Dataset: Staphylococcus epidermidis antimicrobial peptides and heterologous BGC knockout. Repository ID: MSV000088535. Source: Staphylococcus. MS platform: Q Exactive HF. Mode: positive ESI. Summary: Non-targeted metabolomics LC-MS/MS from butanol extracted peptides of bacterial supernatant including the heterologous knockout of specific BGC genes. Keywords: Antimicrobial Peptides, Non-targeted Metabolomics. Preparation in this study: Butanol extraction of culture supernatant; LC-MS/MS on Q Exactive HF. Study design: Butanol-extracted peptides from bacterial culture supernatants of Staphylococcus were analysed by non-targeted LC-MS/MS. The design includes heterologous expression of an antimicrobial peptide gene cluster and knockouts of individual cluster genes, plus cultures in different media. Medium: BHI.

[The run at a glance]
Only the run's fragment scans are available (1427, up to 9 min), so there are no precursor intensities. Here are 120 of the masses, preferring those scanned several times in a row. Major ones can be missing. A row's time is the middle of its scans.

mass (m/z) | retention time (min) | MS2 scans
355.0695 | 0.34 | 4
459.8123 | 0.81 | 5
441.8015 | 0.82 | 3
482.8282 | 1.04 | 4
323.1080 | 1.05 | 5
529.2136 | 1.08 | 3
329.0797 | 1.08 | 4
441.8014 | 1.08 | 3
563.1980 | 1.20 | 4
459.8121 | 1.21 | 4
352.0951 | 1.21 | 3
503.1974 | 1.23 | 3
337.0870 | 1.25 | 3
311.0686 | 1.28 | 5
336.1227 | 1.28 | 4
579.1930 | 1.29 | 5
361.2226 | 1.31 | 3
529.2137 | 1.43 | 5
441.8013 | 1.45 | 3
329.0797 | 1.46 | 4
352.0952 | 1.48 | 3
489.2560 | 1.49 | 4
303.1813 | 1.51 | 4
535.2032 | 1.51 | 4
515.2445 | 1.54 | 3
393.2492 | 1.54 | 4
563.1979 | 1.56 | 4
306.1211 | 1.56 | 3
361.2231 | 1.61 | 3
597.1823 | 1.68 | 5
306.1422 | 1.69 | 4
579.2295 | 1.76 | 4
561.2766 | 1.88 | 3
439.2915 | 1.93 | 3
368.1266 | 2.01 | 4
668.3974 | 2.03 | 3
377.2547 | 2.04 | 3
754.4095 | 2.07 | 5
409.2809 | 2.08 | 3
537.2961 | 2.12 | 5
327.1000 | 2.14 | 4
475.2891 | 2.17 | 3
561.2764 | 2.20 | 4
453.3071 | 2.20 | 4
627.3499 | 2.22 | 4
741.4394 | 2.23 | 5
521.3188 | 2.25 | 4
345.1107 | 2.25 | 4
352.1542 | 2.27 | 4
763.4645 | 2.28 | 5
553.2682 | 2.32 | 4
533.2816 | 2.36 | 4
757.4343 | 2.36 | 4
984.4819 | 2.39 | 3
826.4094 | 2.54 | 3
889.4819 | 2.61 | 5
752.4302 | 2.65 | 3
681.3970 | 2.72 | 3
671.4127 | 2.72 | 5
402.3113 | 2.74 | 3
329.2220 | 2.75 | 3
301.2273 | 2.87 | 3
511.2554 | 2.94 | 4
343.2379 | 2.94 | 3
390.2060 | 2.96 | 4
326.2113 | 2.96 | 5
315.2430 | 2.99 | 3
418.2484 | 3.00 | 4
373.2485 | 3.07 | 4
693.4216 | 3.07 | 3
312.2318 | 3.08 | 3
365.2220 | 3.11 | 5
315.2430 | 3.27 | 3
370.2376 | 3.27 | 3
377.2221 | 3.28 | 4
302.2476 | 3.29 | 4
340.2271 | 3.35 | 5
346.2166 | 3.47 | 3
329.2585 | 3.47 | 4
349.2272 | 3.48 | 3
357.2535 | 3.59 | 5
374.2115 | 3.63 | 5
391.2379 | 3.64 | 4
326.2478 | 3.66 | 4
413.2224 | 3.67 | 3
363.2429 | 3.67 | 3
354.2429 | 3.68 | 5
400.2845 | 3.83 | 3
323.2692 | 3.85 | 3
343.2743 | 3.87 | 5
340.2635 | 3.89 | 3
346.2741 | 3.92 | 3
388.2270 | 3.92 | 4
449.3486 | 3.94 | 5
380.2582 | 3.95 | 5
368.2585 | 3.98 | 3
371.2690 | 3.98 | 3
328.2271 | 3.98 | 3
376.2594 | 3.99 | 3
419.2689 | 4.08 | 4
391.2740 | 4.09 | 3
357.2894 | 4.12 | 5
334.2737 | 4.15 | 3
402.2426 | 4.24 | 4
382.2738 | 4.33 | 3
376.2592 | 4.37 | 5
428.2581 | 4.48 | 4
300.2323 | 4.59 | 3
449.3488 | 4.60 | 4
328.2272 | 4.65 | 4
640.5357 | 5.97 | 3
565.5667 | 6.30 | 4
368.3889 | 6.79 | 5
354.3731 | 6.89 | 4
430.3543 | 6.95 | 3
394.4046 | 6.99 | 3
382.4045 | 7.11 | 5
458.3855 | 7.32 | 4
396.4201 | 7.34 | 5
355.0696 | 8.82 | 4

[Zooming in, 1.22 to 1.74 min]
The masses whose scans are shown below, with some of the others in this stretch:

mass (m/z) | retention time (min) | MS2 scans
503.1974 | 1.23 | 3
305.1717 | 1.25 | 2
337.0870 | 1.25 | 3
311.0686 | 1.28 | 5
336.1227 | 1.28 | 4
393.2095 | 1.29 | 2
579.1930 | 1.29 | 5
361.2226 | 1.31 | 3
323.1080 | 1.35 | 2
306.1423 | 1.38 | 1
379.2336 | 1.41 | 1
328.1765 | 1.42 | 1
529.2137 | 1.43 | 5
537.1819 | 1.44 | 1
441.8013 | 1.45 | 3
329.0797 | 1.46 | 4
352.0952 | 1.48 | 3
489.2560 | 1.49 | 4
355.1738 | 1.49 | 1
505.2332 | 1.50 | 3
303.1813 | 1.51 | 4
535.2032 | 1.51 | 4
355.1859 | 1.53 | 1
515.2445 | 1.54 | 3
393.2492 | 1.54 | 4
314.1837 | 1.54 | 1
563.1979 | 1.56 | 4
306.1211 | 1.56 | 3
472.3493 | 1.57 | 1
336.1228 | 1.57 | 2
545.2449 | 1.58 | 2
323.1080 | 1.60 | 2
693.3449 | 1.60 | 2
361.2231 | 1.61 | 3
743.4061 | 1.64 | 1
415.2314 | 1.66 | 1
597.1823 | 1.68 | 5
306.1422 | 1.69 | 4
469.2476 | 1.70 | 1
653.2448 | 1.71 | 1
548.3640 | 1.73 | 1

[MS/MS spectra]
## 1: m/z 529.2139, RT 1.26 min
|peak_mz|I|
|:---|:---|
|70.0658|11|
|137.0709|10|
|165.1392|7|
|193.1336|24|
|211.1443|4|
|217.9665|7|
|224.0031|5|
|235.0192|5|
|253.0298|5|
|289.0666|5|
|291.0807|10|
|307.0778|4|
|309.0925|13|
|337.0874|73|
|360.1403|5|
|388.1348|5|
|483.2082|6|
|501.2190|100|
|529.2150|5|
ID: Fragments with one fitting formula: 165.1392 C10H17N2+, 137.0709 C7H9N2O+, 70.0658 C4H8N+.

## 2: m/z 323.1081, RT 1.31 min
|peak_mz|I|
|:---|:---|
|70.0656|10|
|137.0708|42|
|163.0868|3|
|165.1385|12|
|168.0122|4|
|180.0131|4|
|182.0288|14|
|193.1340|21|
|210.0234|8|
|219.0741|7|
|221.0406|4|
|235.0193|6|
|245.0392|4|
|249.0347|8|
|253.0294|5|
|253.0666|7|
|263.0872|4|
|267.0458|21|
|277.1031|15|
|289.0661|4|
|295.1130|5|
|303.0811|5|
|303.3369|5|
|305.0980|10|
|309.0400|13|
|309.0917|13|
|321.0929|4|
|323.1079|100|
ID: Precursor loses H2O to 305.0980, CO to 295.1130, CH2O2 to 277.1031, C4H8 to 267.0458. Fragments with one fitting formula: 70.0656 C4H8N+. Possible markers: 70.0656 (proline immonium).

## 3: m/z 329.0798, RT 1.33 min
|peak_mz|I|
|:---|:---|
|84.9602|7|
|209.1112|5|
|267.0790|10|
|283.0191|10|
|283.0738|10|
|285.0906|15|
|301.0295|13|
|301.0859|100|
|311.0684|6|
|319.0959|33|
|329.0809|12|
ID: Precursor loses CO to 301.0859, CO2 to 285.0906.

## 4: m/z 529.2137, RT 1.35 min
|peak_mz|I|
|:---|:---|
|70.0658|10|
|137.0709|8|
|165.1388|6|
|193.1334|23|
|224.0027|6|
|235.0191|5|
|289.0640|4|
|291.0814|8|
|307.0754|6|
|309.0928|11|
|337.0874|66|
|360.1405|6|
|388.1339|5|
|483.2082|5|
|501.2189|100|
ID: Fragments with one fitting formula: 165.1388 C10H17N2+, 137.0709 C7H9N2O+, 70.0658 C4H8N+.

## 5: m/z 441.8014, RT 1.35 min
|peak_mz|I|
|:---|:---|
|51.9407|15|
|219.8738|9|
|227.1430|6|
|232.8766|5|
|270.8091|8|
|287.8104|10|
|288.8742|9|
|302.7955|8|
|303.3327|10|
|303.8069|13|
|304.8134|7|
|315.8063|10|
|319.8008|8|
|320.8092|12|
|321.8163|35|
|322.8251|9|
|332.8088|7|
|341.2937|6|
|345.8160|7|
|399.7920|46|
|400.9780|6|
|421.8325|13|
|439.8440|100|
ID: Likely inorganic or metal-containing ion.

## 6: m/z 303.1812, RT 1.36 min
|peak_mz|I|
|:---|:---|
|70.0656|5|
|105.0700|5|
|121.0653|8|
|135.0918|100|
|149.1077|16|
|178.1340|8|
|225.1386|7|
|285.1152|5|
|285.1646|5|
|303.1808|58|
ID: Fragments with one fitting formula: 149.1077 C9H13N2+, 135.0918 C8H11N2+. Candidate ion formulas, none certain: C16H23N4O2+ 0.33.

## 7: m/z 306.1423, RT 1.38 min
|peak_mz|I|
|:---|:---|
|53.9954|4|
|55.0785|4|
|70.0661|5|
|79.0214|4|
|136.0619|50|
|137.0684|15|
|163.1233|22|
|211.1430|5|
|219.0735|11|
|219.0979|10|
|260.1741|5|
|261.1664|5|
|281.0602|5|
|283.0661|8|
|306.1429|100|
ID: Fragments with one fitting formula: 163.1233 C10H15N2+, 136.0619 C5H6N5+. Possible markers: 136.0619 (protonated adenine).

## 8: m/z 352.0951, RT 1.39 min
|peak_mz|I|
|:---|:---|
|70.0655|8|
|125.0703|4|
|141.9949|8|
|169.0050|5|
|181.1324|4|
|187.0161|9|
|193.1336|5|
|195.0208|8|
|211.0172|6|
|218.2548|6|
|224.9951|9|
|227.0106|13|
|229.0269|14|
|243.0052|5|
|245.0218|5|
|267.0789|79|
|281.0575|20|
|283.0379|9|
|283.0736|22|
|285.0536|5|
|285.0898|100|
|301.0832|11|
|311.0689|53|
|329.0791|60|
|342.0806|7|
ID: Probably not a sample metabolite as such: iron adduct ion, FeC14H22N3O4+. A better scan would help confirm this.

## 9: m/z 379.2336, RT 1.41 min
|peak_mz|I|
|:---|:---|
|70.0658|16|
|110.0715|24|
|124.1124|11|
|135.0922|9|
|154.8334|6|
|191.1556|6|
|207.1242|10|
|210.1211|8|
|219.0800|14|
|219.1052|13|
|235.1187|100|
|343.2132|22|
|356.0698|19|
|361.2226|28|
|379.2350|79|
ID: Precursor loses 2 H2O to 343.2132. Fragments with one fitting formula: 135.0922 C8H11N2+, 124.1124 C8H14N+, 110.0715 C5H8N3+, 70.0658 C4H8N+. Possible markers: 110.0715 (histidine immonium), 70.0658 (proline immonium).

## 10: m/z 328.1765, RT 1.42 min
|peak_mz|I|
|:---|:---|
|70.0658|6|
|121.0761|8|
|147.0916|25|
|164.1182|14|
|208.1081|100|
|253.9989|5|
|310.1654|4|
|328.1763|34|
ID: Fragments with one fitting formula: 164.1182 C9H14N3+, 147.0916 C9H11N2+, 121.0761 C7H9N2+. Candidate ion formulas, none certain: C17H22N5O2+ 0.52. The first would be C17H21N5O2 as [M+H]+.

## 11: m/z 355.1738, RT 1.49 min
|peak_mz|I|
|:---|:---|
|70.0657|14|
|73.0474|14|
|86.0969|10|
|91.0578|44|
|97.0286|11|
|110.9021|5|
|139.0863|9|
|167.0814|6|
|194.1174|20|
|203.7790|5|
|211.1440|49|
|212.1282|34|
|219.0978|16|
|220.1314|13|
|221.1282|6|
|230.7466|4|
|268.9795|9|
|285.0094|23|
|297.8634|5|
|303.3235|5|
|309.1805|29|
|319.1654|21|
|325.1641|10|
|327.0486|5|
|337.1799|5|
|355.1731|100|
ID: Precursor loses CH2O to 325.1641. Fragments with one fitting formula: 97.0286 C5H5O2+, 86.0969 C5H12N+, 70.0657 C4H8N+. Possible markers: 86.0969 (leucine or isoleucine immonium), 70.0657 (proline immonium).

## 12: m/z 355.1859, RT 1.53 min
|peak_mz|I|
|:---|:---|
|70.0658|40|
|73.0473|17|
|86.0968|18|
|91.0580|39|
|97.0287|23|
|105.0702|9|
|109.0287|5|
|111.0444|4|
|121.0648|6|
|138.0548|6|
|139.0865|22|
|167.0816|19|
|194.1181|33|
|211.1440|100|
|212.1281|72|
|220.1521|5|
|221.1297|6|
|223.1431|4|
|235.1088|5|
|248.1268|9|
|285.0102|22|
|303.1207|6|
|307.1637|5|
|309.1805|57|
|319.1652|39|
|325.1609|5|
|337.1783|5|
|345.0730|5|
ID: Precursor loses 2 H2O to 319.1652, CH2O2 to 309.1805. Peaks explained: 319.1652 C17H23N2O4+, 212.1281 C11H18NO3+, 211.1440 C11H19N2O2+, 194.1181 C11H16NO2+, 97.0287 C5H5O2+, 70.0658 C4H8N+. Likely formula C17H26N2O6 ([M+H]+, ion C17H27N2O6+).
Possible structures for C17H26N2O6 [M+H]+ (probability):
- 0.48 CC(C)CC1C(=O)N2CCCC2C2(O)OC(C(=O)O)(C(C)C)C(=O)N12
- 0.52 something else

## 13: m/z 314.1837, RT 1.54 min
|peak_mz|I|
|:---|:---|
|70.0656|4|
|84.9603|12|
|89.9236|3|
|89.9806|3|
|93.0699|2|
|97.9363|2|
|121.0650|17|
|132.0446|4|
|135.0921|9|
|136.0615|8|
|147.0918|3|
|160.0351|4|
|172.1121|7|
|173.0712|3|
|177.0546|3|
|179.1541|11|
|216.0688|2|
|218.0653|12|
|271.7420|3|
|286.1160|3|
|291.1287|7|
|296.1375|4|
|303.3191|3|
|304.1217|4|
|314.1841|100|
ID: Fragments with one fitting formula: 172.1121 C12H14N+, 147.0918 C9H11N2+, 135.0921 C8H11N2+, 121.0650 C8H9O+, 70.0656 C4H8N+. Possible markers: 70.0656 (proline immonium).

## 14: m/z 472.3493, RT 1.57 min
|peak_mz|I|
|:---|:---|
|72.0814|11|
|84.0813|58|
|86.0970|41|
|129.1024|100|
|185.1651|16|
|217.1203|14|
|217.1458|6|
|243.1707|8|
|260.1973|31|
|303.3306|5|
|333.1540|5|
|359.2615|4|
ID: Peaks explained: 260.1973 C12H26N3O3+, 185.1651 C10H21N2O+, 129.1024 C6H13N2O+, 86.0970 C5H12N+, 84.0813 C5H10N+, 72.0814 C4H10N+. Likely formula C23H45N5O5 ([M+H]+, ion C23H46N5O5+).

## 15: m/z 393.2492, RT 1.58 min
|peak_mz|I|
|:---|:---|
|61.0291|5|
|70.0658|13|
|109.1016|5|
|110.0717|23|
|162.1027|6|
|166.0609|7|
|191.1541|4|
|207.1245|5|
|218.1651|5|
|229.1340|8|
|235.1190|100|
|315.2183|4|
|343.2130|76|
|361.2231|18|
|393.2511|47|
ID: Precursor loses CH4O to 361.2231. Assigned ions: 343.2130 C19H27N4O2+, 235.1190 C11H15N4O2+, 229.1340 C14H17N2O+, 166.0609 C7H8N3O2+, 110.0717 C5H8N3+, 70.0658 C4H8N+. Tentative composition C20H33N4O4+.

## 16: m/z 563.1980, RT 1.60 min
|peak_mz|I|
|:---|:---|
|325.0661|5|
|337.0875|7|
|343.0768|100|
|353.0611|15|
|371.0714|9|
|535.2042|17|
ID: Assigned ions: 535.2042 C22H33F2N4O7S+, 353.0611 C15H14FN2O5S+, 343.0768 C14H16FN2O5S+. Formula only (level 4): C23H32F2N4O8S, [M+H]+.

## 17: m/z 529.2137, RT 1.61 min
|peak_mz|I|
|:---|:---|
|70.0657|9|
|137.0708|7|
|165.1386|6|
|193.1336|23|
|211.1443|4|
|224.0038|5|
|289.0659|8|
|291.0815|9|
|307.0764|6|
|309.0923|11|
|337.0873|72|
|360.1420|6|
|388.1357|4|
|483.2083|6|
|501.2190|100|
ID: Fragments with one fitting formula: 165.1386 C10H17N2+, 137.0708 C7H9N2O+, 70.0657 C4H8N+.

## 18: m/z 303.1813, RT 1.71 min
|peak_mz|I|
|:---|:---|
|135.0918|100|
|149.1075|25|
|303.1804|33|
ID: Tentative composition C16H23N4O2+. A better scan would help confirm this.

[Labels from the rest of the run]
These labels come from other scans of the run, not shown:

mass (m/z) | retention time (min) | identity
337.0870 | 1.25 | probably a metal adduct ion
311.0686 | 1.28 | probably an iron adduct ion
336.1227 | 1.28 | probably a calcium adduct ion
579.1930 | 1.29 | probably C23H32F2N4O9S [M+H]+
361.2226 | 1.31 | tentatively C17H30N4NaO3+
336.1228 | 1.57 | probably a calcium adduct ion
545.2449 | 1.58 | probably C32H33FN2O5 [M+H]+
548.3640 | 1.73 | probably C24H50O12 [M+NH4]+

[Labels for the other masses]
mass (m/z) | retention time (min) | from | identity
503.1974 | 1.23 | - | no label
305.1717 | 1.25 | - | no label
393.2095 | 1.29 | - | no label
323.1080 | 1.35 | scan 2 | no label
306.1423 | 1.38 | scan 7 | no label
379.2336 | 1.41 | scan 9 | no label
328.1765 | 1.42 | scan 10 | no label
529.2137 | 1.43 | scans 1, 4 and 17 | no label
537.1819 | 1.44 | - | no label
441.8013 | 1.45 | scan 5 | probably an inorganic or metal-containing ion
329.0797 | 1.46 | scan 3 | no label
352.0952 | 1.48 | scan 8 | probably an iron adduct ion
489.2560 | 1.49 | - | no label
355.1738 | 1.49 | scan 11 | no label
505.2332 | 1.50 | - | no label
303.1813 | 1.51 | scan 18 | tentatively C16H23N4O2+
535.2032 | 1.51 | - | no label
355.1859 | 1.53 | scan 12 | probably C17H26N2O6 [M+H]+
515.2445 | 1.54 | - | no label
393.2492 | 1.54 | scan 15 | tentatively C20H33N4O4+
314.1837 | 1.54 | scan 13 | no label
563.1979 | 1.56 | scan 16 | probably C23H32F2N4O8S [M+H]+
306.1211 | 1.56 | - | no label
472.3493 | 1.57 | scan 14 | probably C23H45N5O5 [M+H]+
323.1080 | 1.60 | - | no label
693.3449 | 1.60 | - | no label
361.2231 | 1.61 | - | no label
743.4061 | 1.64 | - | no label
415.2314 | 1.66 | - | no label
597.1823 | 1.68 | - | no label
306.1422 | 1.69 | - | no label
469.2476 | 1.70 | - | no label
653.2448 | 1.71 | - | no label